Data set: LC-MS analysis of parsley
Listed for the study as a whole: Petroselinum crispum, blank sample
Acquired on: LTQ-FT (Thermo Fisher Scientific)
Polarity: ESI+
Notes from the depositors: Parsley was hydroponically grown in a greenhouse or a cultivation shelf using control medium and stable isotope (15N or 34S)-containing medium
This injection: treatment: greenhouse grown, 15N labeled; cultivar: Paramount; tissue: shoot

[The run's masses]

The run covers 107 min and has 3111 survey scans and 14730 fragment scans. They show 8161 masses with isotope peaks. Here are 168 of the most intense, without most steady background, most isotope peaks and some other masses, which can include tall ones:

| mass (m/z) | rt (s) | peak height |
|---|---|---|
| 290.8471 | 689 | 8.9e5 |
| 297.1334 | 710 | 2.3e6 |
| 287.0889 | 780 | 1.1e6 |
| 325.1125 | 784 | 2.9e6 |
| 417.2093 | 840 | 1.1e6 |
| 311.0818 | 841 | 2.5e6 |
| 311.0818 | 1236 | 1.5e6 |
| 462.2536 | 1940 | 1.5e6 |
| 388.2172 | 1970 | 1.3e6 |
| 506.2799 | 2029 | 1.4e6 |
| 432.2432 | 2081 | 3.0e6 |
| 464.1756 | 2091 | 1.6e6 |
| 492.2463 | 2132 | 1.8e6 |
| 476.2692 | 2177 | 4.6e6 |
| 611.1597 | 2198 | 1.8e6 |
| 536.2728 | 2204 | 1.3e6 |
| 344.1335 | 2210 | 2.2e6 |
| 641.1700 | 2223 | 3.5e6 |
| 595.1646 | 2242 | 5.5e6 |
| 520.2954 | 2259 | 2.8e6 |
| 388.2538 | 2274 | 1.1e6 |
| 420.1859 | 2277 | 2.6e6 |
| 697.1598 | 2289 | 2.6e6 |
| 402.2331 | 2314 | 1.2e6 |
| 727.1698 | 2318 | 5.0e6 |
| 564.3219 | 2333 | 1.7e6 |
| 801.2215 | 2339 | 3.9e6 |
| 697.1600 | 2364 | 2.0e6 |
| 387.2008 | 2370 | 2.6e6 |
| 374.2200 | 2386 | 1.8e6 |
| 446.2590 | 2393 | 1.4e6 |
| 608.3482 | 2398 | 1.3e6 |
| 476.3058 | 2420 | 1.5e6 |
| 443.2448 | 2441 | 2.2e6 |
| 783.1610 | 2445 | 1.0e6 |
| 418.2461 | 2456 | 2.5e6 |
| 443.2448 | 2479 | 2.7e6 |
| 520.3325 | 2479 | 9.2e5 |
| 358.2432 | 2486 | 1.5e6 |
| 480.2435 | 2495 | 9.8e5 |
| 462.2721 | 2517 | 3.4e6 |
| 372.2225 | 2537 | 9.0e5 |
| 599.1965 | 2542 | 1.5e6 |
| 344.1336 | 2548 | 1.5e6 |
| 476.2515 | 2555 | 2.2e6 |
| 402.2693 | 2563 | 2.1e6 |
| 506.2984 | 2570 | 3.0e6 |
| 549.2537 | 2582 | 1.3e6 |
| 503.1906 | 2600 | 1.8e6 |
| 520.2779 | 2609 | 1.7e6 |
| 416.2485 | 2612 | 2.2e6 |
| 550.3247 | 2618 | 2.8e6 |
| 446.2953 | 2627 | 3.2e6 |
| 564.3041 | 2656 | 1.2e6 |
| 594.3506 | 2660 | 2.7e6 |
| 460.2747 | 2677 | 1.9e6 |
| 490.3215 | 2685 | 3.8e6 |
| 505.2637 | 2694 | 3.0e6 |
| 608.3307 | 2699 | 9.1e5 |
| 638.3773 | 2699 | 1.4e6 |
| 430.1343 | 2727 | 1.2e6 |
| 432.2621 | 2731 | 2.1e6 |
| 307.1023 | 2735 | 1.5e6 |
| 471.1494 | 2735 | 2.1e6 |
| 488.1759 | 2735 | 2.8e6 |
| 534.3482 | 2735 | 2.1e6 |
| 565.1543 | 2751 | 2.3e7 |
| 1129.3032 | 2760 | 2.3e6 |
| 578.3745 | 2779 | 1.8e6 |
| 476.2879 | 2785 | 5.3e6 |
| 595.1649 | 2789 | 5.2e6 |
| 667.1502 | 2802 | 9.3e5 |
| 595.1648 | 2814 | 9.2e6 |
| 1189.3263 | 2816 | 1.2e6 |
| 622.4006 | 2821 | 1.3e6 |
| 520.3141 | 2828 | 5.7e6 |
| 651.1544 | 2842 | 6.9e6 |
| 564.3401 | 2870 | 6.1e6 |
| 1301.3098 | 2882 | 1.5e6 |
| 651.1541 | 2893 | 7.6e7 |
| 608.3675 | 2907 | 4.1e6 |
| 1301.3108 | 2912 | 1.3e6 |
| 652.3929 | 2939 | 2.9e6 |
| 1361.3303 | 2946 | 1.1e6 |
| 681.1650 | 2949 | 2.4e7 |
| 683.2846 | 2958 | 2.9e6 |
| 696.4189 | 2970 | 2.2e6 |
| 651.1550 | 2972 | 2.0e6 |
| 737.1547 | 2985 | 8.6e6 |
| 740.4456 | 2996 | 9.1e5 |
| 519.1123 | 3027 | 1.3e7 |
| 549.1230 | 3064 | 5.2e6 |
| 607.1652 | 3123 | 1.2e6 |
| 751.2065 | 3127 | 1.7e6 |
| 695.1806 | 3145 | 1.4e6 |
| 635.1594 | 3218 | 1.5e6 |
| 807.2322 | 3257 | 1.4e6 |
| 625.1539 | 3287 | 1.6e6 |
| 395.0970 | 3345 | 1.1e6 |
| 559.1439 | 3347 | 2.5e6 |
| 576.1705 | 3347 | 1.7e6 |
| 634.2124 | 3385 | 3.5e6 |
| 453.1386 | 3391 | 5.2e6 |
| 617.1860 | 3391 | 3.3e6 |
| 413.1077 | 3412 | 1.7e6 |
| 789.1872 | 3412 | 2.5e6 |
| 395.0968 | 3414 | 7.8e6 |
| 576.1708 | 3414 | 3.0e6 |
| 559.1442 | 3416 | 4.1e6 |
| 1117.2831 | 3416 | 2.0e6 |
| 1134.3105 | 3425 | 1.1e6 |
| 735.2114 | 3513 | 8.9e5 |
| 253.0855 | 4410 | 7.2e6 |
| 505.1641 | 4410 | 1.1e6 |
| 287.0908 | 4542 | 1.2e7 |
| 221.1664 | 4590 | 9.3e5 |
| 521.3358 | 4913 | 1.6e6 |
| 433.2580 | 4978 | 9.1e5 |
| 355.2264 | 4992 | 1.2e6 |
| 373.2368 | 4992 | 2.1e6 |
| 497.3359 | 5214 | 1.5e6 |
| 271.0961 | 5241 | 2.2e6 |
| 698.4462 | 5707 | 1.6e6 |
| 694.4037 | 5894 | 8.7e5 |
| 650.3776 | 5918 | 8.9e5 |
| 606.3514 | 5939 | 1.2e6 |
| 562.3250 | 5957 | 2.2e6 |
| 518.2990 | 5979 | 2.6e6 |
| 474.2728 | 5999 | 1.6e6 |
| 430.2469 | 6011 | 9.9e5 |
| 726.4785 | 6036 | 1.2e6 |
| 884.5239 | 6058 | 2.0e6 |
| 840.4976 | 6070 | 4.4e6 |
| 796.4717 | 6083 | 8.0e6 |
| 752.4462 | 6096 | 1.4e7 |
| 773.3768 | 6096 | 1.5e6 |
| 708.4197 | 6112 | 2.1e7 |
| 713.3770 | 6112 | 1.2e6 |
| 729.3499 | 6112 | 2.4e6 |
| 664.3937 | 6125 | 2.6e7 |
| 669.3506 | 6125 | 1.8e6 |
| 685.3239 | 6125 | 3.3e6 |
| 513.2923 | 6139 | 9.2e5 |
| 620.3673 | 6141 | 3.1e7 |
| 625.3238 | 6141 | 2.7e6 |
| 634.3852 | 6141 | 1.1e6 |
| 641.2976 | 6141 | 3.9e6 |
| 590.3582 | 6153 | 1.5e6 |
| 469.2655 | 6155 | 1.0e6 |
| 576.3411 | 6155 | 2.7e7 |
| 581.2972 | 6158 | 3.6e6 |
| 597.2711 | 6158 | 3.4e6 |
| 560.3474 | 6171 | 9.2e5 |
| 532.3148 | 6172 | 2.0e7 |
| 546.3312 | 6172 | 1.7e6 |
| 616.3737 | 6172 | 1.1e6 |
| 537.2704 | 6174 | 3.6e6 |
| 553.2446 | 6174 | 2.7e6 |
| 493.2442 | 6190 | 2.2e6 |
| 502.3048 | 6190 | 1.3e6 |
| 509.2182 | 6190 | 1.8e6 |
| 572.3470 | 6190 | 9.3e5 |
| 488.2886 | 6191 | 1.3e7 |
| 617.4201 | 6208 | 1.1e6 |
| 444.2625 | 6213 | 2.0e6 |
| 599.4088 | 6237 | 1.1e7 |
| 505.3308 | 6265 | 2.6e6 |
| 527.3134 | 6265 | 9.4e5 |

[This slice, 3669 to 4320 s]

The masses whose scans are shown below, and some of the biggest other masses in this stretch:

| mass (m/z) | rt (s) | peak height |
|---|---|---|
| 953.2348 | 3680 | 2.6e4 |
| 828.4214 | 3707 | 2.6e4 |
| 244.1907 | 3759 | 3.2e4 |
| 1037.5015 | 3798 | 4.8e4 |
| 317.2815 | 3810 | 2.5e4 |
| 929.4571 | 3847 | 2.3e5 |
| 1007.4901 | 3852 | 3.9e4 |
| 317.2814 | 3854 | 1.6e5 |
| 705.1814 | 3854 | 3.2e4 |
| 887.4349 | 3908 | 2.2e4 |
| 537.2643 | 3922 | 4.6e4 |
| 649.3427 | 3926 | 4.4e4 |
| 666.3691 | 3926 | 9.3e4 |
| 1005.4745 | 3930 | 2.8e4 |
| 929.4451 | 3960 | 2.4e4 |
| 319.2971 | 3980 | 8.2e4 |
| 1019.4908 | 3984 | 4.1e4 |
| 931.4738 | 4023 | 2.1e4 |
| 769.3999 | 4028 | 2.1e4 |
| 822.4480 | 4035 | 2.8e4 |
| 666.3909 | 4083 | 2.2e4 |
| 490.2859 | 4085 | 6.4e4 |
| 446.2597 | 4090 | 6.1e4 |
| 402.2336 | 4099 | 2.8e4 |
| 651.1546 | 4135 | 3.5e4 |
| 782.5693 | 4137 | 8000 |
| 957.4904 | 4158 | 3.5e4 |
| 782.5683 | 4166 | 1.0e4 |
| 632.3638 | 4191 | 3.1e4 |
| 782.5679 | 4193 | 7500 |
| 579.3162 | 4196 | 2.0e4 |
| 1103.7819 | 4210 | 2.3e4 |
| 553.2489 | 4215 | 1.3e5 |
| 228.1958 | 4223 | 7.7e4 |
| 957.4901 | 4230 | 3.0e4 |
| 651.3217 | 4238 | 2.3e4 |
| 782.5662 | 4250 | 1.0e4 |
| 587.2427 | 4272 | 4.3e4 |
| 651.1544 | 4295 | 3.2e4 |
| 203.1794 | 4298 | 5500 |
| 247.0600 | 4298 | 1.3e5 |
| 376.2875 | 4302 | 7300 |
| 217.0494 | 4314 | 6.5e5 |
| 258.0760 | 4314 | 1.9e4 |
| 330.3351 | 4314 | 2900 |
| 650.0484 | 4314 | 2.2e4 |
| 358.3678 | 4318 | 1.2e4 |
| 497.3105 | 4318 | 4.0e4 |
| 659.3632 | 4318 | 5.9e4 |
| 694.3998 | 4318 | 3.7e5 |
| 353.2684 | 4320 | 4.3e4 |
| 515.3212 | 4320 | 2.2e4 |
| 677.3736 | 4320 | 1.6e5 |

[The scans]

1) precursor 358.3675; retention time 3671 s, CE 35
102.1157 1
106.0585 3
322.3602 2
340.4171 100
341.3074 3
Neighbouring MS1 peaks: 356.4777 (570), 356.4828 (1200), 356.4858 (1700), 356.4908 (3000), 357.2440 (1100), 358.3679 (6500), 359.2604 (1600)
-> Best ion formula, uncertain: C22H48NO2+. Much of the strong signal is not assigned to this ion.

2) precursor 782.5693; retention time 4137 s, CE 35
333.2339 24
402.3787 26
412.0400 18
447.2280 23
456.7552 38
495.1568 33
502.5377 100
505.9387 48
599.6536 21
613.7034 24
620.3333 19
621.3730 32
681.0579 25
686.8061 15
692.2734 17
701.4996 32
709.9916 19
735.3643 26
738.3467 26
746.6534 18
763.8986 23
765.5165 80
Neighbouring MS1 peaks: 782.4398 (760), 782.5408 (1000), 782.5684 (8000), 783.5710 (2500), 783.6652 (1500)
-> Best ion formula, uncertain: C44H81NO8P+. Much of the strong signal is not assigned to this ion.

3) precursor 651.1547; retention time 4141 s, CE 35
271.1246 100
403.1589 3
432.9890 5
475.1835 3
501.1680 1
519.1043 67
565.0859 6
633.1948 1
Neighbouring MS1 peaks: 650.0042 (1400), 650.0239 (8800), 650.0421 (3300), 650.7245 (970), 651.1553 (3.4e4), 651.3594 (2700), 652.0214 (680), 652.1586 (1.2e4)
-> Candidate ion formulas, none certain: C23H32N4O16P+, score 0.08.

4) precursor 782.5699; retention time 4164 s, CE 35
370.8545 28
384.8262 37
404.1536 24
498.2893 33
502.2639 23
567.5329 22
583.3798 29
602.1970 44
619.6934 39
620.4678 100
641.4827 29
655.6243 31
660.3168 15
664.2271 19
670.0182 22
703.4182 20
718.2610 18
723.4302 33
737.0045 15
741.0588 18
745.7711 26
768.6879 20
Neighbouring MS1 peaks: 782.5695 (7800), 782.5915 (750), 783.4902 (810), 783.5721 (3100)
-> Tentatively the lipid PC 36:4 (C44H80NO8P, [M+H]+). Much of the strong signal is not assigned to this ion.

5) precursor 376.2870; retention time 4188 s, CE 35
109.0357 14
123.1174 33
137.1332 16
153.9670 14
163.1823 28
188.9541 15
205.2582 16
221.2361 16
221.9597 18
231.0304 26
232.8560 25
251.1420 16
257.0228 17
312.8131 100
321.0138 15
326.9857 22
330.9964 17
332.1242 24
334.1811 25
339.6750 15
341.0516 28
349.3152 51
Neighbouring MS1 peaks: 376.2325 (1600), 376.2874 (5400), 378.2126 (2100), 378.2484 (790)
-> No confident match or formula.

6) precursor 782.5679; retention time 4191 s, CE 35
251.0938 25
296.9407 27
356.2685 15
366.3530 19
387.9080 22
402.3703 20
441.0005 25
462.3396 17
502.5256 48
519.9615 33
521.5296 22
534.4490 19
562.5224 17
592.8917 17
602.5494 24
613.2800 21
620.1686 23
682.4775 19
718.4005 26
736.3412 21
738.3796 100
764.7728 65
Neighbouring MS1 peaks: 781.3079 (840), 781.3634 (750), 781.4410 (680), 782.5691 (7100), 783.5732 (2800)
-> Best ion formula, uncertain: C44H81NO8P+. A better scan would help confirm this. Much of the strong signal is not assigned to this ion.

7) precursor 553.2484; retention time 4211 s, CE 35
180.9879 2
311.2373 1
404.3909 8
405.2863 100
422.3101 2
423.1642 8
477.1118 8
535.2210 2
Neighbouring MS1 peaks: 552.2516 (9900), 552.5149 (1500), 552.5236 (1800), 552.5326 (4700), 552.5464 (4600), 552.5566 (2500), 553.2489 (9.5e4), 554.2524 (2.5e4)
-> Candidate ion formulas, none certain: C24H41O14+, score 0.73. The first would be C24H40O14 as [M+H]+.

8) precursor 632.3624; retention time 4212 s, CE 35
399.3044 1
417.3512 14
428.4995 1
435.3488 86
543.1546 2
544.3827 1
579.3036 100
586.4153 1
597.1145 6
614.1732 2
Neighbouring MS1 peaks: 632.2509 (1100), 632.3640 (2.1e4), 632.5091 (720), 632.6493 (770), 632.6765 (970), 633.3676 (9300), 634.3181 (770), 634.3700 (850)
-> Candidate ion formulas, none certain: C35H56NO5P2+, score 0.14.

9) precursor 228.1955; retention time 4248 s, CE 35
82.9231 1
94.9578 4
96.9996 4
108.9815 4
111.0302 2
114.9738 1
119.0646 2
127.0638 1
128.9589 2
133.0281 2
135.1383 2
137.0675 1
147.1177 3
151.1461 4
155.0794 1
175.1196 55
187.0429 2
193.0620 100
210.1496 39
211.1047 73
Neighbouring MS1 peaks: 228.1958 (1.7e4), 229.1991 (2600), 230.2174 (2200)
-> Best ion formula, uncertain: C13H26NO2+. A better scan would help confirm this. Much of the strong signal is not assigned to this ion.

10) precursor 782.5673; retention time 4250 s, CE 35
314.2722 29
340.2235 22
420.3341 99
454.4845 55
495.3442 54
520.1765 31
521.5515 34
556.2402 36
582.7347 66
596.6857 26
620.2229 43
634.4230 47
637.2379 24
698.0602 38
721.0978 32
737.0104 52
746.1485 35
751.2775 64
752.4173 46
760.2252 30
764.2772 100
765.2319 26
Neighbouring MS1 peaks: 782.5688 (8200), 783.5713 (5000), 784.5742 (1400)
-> Best ion formula, uncertain: C44H81NO8P+. A better scan would help confirm this. Much of the strong signal is not assigned to this ion.

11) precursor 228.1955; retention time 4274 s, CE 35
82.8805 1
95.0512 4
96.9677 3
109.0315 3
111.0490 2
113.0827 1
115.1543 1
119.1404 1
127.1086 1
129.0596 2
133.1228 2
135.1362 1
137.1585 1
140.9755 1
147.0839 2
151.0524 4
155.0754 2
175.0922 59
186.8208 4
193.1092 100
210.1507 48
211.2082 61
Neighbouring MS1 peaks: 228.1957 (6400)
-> Best ion formula, uncertain: C13H26NO2+. A better scan would help confirm this. Much of the strong signal is not assigned to this ion.

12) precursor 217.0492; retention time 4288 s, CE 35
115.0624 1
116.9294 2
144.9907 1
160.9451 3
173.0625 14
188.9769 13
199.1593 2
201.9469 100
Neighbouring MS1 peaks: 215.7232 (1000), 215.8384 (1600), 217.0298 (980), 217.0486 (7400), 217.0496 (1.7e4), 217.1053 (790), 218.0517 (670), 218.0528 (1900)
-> Best ion formula, uncertain: C12H9O4+. A better scan would help confirm this. Much of the strong signal is not assigned to this ion.

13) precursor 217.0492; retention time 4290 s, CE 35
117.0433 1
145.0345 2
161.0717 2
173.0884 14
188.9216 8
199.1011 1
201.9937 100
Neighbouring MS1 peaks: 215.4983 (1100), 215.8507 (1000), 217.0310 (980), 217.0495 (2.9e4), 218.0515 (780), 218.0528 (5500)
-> Best ion formula, uncertain: C12H9O4+. A better scan would help confirm this. Much of the strong signal is not assigned to this ion.

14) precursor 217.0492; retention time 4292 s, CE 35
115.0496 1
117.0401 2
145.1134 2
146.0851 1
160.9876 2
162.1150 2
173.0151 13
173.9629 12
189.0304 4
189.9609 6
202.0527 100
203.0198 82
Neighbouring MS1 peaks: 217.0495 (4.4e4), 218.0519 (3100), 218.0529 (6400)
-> Best ion formula, uncertain: C12H9O4+. A better scan would help confirm this. Much of the strong signal is not assigned to this ion.

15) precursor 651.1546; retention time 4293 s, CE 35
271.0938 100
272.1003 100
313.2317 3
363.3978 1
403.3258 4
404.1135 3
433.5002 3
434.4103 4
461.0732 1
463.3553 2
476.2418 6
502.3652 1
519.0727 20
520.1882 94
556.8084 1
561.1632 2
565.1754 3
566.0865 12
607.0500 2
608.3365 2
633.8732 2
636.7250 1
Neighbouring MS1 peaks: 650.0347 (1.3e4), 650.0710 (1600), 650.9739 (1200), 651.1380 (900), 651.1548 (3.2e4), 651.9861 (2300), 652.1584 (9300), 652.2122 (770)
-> Candidate ion formulas, none certain: C40H25F2N2O3S+, score 0.25.

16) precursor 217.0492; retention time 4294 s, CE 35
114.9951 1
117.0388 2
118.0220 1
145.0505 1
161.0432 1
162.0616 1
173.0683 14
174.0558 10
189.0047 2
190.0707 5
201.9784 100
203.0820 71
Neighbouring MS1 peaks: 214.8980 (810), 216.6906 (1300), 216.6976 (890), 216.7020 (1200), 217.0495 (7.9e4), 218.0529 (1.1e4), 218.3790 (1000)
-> Best ion formula, uncertain: C12H9O4+. A better scan would help confirm this. Much of the strong signal is not assigned to this ion.

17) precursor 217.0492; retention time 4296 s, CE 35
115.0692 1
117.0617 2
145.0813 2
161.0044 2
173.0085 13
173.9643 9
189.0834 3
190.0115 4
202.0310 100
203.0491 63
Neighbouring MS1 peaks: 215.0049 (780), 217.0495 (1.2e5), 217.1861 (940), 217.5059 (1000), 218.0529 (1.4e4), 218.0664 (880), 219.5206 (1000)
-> Best ion formula, uncertain: C12H9O4+. A better scan would help confirm this. Much of the strong signal is not assigned to this ion.

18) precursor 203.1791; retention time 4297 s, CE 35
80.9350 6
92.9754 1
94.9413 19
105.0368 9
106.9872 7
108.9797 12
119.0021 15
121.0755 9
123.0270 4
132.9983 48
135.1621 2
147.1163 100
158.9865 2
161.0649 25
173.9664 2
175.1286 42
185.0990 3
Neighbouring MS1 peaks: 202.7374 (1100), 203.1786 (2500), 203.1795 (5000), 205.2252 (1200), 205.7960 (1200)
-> Losses from the precursor: C4H8 to 147.1163.

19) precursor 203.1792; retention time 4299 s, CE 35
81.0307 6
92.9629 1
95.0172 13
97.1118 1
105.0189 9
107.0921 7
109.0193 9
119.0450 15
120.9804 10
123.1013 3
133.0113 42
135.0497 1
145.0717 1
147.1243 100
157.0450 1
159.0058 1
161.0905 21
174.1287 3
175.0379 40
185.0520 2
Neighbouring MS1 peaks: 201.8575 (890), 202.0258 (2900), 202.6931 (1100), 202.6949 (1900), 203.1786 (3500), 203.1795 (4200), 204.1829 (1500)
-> Unassigned. The spectrum may be mixed.

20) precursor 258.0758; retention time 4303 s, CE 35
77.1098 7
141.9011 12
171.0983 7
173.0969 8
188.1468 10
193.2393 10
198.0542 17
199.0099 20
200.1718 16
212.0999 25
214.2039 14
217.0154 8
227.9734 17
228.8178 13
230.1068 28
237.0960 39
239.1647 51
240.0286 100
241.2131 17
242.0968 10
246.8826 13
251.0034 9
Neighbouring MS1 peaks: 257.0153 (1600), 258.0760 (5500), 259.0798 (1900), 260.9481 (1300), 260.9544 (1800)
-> Losses from the precursor: C2H4O2 to 198.0542.

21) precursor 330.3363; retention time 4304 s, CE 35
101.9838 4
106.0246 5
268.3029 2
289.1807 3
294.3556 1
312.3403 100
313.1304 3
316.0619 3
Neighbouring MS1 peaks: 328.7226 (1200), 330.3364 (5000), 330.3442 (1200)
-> Best ion formula, uncertain: C20H44NO2+. Much of the strong signal is not assigned to this ion.

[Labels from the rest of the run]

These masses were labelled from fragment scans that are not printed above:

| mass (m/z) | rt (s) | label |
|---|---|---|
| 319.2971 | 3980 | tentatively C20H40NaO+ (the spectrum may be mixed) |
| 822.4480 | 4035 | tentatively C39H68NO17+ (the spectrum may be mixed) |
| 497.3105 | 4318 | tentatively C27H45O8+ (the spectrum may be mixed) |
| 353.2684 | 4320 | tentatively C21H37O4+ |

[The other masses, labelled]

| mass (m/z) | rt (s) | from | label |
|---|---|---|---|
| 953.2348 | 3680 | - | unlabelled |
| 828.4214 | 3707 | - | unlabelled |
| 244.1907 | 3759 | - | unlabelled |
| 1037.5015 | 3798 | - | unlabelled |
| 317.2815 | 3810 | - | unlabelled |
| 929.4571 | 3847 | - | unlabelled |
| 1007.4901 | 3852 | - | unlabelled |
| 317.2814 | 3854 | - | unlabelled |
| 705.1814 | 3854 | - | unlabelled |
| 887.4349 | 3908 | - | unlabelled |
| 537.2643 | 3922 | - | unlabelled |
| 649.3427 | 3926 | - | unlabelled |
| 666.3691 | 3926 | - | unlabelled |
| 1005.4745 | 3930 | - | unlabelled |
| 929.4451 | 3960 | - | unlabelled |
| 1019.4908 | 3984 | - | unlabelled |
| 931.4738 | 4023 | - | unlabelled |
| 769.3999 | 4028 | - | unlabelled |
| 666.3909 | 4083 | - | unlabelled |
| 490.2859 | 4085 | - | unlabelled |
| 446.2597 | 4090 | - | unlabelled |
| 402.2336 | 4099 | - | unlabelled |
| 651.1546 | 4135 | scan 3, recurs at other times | unlabelled (perhaps background, or a peak's tail) |
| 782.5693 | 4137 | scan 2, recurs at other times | tentatively C44H81NO8P+ (the spectrum may be mixed) (perhaps background, or a peak's tail) |
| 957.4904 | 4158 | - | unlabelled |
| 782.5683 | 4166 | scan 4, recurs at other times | tentatively PC 36:4, C44H80NO8P [M+H]+ (the spectrum may be mixed) (perhaps background, or a peak's tail) |
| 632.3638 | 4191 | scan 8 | unlabelled |
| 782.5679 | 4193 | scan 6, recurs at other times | tentatively C44H81NO8P+ (the spectrum may be mixed) (perhaps background, or a peak's tail) |
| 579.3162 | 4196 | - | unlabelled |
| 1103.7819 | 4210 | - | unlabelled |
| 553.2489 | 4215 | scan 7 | unlabelled |
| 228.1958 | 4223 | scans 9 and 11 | tentatively C13H26NO2+ (the spectrum may be mixed) |
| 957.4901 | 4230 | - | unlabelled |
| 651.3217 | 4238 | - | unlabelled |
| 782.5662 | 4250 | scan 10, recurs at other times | tentatively C44H81NO8P+ (the spectrum may be mixed) (perhaps background, or a peak's tail) |
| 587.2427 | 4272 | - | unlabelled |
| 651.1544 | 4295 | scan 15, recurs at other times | unlabelled (perhaps background, or a peak's tail) |
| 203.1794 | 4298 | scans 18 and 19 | unlabelled |
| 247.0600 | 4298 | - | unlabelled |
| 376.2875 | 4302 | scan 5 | unlabelled |
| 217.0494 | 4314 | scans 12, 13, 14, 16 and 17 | tentatively C12H9O4+ (the spectrum may be mixed) |
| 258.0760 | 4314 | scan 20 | unlabelled |
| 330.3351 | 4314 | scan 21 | tentatively C20H44NO2+ (the spectrum may be mixed) |
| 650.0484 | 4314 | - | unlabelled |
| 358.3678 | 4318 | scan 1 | tentatively C22H48NO2+ (the spectrum may be mixed) |
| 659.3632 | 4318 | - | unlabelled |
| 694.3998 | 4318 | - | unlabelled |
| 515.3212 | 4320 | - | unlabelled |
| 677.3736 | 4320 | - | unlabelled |